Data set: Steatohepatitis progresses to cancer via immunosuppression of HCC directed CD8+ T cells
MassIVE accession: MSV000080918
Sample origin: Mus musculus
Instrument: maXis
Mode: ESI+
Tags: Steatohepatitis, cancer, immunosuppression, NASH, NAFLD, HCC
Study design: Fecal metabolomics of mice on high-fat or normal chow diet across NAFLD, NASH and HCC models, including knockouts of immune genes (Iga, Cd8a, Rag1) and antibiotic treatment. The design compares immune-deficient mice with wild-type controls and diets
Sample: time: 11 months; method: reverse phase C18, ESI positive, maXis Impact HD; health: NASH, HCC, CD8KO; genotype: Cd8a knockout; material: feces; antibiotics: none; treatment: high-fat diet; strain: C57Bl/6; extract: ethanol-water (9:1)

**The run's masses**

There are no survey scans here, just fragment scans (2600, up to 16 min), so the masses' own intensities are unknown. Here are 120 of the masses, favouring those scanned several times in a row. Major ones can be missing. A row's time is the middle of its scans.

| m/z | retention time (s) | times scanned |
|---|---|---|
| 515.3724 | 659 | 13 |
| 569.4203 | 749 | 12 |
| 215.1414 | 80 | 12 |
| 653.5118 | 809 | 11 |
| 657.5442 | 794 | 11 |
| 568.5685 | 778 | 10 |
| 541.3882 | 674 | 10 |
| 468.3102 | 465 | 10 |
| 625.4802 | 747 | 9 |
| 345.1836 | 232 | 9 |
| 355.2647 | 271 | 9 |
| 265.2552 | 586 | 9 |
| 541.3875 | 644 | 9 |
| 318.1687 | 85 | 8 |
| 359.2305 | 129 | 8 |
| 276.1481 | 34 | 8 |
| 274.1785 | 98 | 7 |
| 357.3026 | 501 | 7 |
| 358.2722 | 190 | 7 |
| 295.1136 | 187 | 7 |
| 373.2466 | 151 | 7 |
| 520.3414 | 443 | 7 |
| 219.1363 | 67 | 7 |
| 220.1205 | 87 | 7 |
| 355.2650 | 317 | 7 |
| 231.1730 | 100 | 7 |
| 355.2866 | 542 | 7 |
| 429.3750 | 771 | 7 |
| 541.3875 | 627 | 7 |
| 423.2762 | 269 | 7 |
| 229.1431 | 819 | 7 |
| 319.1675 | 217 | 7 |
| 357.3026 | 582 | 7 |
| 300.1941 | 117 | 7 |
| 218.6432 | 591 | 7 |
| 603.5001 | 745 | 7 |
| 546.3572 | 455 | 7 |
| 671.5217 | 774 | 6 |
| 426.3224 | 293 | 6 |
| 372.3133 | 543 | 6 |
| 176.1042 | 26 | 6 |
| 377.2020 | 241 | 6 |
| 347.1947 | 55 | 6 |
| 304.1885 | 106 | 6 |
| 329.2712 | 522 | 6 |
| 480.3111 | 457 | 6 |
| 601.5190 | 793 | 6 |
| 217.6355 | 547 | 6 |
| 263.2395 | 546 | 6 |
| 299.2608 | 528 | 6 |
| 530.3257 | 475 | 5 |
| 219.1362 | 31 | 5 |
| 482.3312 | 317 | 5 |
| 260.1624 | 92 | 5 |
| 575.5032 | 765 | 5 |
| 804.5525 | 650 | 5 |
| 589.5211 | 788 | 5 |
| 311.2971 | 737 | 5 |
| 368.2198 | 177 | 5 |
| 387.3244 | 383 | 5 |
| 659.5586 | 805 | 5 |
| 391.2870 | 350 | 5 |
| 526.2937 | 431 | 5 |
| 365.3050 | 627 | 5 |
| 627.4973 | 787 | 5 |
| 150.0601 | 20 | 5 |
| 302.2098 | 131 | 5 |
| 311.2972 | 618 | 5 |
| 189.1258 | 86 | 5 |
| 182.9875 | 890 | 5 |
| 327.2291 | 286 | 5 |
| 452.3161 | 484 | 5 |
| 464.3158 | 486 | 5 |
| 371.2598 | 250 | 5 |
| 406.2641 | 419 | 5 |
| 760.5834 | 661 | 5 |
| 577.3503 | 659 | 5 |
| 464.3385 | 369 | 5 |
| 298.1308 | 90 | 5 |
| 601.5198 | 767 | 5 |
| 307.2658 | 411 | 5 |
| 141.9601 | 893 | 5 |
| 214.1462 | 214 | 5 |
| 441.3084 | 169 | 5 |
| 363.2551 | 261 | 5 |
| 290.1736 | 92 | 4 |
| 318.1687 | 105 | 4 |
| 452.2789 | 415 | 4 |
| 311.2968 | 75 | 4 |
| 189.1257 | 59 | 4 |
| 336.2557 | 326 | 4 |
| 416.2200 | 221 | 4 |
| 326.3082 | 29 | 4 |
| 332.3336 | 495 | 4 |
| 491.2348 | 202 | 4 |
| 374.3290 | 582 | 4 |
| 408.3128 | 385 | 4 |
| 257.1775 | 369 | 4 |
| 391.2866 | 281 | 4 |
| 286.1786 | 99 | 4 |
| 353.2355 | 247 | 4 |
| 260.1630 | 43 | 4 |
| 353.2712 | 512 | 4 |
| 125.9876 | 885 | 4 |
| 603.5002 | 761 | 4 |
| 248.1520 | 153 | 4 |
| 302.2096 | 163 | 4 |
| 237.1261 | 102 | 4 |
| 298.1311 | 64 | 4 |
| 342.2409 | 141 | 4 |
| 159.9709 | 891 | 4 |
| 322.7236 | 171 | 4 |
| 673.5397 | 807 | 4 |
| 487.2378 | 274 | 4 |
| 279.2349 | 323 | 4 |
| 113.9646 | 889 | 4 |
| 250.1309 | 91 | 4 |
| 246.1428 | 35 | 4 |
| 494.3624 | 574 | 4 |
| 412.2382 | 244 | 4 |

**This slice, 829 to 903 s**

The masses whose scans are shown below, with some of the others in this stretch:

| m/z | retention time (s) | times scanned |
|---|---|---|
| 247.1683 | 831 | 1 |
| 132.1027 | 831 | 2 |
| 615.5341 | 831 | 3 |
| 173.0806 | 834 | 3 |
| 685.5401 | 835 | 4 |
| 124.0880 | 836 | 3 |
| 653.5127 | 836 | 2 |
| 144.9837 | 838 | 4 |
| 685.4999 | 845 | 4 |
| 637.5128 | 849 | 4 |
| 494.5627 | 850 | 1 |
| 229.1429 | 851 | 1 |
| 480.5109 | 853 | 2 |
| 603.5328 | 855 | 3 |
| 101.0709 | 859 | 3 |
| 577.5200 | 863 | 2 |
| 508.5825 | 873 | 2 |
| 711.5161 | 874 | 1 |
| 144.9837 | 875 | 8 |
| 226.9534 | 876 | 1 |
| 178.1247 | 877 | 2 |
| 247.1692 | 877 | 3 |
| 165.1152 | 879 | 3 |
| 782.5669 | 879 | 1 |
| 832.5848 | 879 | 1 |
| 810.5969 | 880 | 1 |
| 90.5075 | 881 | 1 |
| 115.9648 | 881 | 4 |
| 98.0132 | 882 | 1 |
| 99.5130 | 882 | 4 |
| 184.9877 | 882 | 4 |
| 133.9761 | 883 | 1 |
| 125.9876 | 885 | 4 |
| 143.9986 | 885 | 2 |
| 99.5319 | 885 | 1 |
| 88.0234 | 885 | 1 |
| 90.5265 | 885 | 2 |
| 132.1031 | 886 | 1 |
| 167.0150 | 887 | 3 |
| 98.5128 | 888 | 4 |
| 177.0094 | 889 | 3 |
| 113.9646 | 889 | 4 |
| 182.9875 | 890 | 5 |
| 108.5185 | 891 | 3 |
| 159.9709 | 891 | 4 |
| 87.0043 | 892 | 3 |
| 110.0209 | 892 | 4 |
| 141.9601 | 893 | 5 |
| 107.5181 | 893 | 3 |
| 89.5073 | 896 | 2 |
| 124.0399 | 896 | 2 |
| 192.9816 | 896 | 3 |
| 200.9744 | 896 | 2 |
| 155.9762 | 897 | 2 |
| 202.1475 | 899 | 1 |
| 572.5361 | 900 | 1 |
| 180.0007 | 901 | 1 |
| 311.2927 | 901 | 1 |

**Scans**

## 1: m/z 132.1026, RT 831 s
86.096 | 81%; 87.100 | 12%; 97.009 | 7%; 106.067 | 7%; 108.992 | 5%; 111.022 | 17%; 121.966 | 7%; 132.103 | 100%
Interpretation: [M+H]+ of C6H13NO2; a weak lead is Leucine, CC(C)CC(N)C(=O)O or something close to it. Likely class: Carboxylic acids and derivatives. This scan alone may not settle the call.
Annotated peaks:
- 132.103 C6H14NO2+ (precursor)
- 86.096 C5H12N+

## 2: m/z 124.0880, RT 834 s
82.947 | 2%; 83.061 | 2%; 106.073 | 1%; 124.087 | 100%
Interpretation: The ion is C6H10N3+. This scan alone may not settle the call.

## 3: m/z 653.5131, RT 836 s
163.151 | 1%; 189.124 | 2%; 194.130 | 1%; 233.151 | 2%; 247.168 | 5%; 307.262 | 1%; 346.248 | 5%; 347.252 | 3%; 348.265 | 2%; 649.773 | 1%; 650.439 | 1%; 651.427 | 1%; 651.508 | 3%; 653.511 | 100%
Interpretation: Ion formula probably C40H70NaO5+. This ion alone may not settle the call.
Annotated peaks:
- 653.511 C40H70NaO5+ (precursor)
- 233.151 C13H22NaO2+

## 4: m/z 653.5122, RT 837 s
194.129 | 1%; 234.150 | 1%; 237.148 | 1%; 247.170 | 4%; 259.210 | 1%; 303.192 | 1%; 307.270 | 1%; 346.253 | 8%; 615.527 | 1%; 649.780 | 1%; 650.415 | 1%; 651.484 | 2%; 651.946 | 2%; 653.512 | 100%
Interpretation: Ion formula probably C40H70NaO5+. This ion alone may not settle the call.
Annotated peaks:
- 653.512 C40H70NaO5+ (precursor)
- 303.192 C17H28NaO3+
- 259.210 C18H27O+

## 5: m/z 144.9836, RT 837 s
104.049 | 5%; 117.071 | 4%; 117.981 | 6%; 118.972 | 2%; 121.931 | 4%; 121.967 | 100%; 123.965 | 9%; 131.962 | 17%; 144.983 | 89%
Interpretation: Ion formula probably C5H2N2NaS+. This scan alone may not settle the call. Some main peaks are unassigned, so the spectrum may be mixed.

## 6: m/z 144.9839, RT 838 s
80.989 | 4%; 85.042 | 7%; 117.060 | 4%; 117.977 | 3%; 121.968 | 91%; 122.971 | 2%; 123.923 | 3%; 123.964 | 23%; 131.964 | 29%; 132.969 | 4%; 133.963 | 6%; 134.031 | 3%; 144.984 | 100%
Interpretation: Likely inorganic or metal-containing ion.

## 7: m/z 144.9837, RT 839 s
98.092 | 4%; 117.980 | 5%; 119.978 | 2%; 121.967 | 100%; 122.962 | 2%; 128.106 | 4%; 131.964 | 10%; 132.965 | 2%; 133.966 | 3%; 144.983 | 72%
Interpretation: Ion formula probably C5H2N2NaS+. This scan alone may not settle the call. Some main peaks are unassigned, so the spectrum may be mixed.

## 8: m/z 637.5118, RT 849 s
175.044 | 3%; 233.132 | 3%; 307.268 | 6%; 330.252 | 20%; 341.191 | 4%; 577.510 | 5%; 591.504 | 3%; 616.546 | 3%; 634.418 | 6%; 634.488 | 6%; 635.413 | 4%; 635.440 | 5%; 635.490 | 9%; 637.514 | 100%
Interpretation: Neutral losses: CH2O2 to 591.504.

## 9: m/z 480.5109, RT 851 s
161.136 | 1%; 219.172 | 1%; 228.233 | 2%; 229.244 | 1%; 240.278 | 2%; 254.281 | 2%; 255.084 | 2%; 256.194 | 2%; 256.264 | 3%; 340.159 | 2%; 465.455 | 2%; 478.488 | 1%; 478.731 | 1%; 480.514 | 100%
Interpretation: Ion formula probably C32H66NO+. This scan alone may not settle the call.

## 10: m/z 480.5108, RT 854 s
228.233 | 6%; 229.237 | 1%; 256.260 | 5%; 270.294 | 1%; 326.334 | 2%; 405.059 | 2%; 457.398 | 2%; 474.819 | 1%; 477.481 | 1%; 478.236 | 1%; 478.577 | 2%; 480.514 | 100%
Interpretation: Ion formula probably C32H66NO+. This scan alone may not settle the call.

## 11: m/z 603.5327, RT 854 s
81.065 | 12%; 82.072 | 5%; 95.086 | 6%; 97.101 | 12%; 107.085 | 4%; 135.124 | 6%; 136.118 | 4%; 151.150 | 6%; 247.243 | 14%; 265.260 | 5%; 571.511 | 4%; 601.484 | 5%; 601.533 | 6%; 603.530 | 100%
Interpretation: Ion formula probably C39H71O4+. This scan alone may not settle the call.
Annotated peaks:
- 571.511 C38H67O3+
- 247.243 C18H31+
- 151.150 C11H19+
- 107.085 C8H11+
- 97.101 C7H13+
- 95.086 C7H11+

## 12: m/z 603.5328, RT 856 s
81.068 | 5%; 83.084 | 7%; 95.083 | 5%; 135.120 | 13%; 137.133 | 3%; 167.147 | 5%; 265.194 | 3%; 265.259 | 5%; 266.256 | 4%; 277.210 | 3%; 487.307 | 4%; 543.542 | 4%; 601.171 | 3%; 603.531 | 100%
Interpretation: Ion formula probably C39H71O4+.

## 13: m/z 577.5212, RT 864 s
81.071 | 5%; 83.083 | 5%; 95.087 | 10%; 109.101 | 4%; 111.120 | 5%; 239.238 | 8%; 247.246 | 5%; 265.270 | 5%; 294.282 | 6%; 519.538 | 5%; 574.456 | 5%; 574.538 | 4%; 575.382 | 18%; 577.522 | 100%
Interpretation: Ion formula probably C37H69O4+. This scan alone may not settle the call.

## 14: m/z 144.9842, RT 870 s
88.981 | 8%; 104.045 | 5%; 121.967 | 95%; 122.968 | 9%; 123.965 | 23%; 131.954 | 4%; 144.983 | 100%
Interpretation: Ion formula probably C5H2N2NaS+. This scan alone may not settle the call. Some main peaks are unassigned, so the spectrum may be mixed.

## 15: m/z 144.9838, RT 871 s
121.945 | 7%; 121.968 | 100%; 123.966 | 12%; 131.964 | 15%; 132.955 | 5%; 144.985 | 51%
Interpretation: Ion formula probably C5H2N2NaS+. This scan alone may not settle the call. Some main peaks are unassigned, so the spectrum may be mixed.

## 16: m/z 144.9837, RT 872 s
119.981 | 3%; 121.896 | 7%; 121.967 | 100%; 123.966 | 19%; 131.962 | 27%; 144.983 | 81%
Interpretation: Ion formula probably C5H2N2NaS+. This scan alone may not settle the call. Some main peaks are unassigned, so the spectrum may be mixed.

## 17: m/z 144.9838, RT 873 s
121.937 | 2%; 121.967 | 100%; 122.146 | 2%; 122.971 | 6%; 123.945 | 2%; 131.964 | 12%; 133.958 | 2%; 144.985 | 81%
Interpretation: Ion formula probably C5H2N2NaS+. This scan alone may not settle the call. Some main peaks are unassigned, so the spectrum may be mixed.

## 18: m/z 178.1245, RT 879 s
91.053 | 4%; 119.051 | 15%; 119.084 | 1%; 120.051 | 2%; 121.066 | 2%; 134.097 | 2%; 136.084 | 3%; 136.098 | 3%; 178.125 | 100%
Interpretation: Likely formula C11H15NO ([M+H]+, ion C11H16NO+). This scan alone may not settle the call.
Annotated peaks:
- 178.125 C11H16NO+ (precursor)
- 134.097 C9H12N+
- 121.066 C8H9O+
- 119.051 C8H7O+

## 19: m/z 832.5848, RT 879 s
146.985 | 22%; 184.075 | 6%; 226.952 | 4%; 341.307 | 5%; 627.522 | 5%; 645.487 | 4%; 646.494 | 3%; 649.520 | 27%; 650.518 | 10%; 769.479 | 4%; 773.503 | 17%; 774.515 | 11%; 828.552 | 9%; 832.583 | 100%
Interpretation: Likely formula C46H84NO8P ([M+Na]+, ion C46H84NNaO8P+). Likely class: Glycerophospholipids.
Annotated peaks:
- 832.583 C46H84NNaO8P+ (precursor)
- 774.515 C42H74NNaO8P+
- 341.307 C21H41O3+
- 146.985 C4H4O4P+

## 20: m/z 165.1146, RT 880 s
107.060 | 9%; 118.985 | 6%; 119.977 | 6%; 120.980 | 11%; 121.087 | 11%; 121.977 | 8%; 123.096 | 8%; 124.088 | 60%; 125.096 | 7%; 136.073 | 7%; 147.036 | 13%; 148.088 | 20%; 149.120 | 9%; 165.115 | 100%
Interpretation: The ion is C8H13N4+. This scan alone may not settle the call.
Annotated peaks:
- 165.115 C8H13N4+ (precursor)
- 148.088 C8H10N3+
- 124.088 C6H10N3+
- 107.060 C6H7N2+

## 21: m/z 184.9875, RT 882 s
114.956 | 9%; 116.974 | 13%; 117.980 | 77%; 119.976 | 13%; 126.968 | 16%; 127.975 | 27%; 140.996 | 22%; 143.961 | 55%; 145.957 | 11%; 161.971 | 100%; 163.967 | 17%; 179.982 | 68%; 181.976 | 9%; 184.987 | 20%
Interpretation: Likely inorganic or metal-containing ion.

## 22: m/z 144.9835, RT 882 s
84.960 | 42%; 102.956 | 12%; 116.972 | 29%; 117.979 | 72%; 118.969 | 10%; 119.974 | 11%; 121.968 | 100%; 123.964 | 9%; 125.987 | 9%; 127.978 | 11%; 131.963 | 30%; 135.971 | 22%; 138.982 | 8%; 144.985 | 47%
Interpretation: Likely inorganic or metal-containing ion.

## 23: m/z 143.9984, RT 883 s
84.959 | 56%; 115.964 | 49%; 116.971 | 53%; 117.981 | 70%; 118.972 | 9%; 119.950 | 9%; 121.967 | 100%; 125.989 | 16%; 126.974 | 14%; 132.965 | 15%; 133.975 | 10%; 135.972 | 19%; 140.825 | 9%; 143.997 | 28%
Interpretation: Likely inorganic or metal-containing ion.

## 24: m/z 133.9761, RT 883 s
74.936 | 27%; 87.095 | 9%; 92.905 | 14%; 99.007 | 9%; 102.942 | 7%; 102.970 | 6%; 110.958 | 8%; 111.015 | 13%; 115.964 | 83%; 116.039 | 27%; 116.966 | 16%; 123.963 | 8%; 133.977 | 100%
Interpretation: Likely inorganic or metal-containing ion. This scan alone may not settle the call.

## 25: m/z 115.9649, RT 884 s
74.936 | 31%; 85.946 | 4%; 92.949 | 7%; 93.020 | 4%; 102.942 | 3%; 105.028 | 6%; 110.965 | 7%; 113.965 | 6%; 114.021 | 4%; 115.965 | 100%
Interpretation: Likely inorganic or metal-containing ion.

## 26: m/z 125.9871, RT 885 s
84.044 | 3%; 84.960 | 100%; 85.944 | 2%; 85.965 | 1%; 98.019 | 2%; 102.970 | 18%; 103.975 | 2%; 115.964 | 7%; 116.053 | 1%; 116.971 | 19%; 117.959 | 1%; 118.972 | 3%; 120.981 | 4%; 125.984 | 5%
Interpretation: Likely inorganic or metal-containing ion.

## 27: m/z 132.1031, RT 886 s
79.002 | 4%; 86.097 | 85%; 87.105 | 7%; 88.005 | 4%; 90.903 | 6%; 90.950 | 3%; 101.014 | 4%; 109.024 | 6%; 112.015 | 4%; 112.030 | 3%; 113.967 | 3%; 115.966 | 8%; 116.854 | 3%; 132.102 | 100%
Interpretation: [M+H]+ of C6H13NO2; a weak lead is Leucine, CC(C)CC(N)C(=O)O or something close to it.
Annotated peaks:
- 132.102 C6H14NO2+ (precursor)
- 86.097 C5H12N+

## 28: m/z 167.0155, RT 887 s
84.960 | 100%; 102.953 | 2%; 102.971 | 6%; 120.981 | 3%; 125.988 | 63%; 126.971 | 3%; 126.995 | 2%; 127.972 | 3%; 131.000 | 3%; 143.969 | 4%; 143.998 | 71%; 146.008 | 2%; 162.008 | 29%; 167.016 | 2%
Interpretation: Reads as manganese adduct ion (MnC6H10NO+).

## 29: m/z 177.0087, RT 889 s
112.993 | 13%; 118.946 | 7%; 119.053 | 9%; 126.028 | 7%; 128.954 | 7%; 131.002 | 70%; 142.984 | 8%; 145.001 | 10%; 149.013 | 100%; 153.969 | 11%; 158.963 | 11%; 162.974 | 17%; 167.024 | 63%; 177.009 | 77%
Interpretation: Likely metal adduct ion.

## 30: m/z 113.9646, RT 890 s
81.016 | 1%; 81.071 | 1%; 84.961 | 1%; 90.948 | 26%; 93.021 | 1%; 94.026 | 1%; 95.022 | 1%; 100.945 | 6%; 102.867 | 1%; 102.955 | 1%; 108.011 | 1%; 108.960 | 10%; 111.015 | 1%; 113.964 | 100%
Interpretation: Likely inorganic or metal-containing ion.

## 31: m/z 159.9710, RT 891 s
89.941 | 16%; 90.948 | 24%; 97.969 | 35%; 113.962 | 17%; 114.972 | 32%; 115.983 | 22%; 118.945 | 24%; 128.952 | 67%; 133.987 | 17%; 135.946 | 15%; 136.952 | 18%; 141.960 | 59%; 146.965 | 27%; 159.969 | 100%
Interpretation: Likely inorganic or metal-containing ion.

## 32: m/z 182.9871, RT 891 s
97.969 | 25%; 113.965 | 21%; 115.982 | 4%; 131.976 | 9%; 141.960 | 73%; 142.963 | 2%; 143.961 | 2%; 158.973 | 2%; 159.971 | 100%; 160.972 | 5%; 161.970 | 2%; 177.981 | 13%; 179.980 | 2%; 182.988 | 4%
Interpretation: Likely inorganic or metal-containing ion.

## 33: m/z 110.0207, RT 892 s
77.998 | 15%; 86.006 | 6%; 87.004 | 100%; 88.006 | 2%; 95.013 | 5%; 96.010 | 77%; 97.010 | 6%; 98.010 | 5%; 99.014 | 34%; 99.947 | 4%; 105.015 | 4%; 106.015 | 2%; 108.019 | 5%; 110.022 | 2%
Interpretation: Likely inorganic or metal-containing ion. This scan alone may not settle the call.

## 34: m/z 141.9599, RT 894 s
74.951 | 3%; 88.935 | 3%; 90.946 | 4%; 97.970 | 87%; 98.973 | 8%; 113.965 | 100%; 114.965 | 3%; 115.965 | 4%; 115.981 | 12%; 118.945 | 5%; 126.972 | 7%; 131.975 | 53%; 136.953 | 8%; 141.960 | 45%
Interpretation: Likely inorganic or metal-containing ion.

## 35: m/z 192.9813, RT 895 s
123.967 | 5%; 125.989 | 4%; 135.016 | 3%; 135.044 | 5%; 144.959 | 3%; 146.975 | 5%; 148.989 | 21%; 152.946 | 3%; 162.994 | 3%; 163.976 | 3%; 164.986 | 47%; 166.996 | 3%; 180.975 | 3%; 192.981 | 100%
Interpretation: Ion formula probably C5H5O6S+. This scan alone may not settle the call.
Annotated peaks:
- 192.981 C5H5O6S+ (precursor)
- 164.986 C4H5O5S+
- 148.989 C4H5O4S+
- 146.975 C4H3O4S+
- 144.959 C4HO4S+

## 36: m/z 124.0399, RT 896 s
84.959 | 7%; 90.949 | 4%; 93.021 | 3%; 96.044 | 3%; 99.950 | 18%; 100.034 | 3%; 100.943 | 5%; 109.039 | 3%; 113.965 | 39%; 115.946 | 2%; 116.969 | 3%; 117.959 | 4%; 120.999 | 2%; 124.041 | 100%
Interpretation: Likely inorganic or metal-containing ion.

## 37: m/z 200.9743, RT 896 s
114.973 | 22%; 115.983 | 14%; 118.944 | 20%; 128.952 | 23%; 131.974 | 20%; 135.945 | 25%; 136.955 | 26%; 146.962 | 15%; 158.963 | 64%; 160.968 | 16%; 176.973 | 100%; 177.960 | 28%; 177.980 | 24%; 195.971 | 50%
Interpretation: Likely inorganic or metal-containing ion.

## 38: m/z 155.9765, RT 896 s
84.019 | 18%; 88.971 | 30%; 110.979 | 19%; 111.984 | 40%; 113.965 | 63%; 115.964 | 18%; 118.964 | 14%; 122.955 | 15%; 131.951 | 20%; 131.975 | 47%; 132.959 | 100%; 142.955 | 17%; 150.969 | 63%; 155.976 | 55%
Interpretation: Reads as iron adduct ion (FeC4H6NO2+). This scan alone may not settle the call.

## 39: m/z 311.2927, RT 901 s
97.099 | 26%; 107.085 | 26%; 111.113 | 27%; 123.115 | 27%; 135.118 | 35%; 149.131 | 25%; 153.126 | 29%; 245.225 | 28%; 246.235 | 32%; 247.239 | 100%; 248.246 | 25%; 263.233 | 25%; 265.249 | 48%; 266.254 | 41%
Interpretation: Ion formula probably C20H39O2+. Some main peaks are unassigned, so the spectrum may be mixed.

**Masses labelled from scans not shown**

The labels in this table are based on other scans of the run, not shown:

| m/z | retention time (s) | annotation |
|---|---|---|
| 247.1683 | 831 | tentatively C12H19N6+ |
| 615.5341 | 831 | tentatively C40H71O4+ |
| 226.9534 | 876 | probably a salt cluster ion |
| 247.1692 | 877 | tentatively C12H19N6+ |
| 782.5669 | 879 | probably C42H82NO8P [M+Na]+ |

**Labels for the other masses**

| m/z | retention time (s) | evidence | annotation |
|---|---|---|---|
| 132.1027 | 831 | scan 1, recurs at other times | tentatively Leucine or an isomer, C6H13NO2 [M+H]+ (perhaps background, or a peak's tail) |
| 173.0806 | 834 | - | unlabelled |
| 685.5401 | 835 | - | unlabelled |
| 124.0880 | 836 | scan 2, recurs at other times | probably C6H10N3+ (perhaps background, or a peak's tail) |
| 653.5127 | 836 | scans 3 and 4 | tentatively C40H70NaO5+ |
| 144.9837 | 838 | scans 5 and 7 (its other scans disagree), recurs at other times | tentatively C5H2N2NaS+ (the spectrum may be mixed) (perhaps background, or a peak's tail) |
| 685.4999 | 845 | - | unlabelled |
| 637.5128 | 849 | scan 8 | unlabelled |
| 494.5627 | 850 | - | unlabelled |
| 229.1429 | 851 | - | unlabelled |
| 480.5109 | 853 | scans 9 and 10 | tentatively C32H66NO+ |
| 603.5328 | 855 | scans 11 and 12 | tentatively C39H71O4+ |
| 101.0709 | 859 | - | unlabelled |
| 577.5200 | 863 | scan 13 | tentatively C37H69O4+ |
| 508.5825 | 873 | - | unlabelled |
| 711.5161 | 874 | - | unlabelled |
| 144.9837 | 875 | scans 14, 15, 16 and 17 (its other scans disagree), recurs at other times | tentatively C5H2N2NaS+ (the spectrum may be mixed) (perhaps background, or a peak's tail) |
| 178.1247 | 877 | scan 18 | probably C11H15NO [M+H]+ |
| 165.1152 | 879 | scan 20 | probably C8H13N4+ |
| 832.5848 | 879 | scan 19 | probably C46H84NO8P [M+Na]+ |
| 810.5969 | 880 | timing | probably [M+H]+ of the molecule that gives 832.5848 (C46H84NO8P) |
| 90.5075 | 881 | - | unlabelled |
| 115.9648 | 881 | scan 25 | probably an inorganic or metal-containing ion |
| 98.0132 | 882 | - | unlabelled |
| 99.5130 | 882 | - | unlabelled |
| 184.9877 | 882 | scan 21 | probably an inorganic or metal-containing ion |
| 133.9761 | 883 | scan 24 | probably an inorganic or metal-containing ion |
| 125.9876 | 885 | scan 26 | probably an inorganic or metal-containing ion |
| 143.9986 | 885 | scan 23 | probably an inorganic or metal-containing ion |
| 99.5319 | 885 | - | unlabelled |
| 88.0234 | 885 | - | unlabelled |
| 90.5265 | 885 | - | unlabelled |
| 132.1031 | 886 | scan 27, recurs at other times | tentatively Leucine or an isomer, C6H13NO2 [M+H]+ (perhaps background, or a peak's tail) |
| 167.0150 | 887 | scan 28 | probably a manganese adduct ion |
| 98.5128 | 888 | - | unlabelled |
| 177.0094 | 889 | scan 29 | probably a metal adduct ion |
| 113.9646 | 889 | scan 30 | probably an inorganic or metal-containing ion |
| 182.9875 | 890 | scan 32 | probably an inorganic or metal-containing ion |
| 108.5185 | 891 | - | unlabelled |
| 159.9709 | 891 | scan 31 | probably an inorganic or metal-containing ion |
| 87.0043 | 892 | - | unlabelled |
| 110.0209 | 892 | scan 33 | probably an inorganic or metal-containing ion |
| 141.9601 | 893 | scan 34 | probably an inorganic or metal-containing ion |
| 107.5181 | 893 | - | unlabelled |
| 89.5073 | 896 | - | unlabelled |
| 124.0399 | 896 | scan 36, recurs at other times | probably an inorganic or metal-containing ion (perhaps background, or a peak's tail) |
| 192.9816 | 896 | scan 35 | tentatively C5H5O6S+ |
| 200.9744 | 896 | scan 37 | probably an inorganic or metal-containing ion |
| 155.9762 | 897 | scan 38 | probably an iron adduct ion |
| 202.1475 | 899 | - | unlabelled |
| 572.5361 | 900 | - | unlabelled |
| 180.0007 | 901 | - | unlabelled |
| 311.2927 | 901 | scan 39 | tentatively C20H39O2+ (the spectrum may be mixed) |

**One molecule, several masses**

- At 879 s, 2 masses probably come from one molecule, C46H84NO8P: 832.5848 [M+Na]+ and 810.5969 [M+H]+.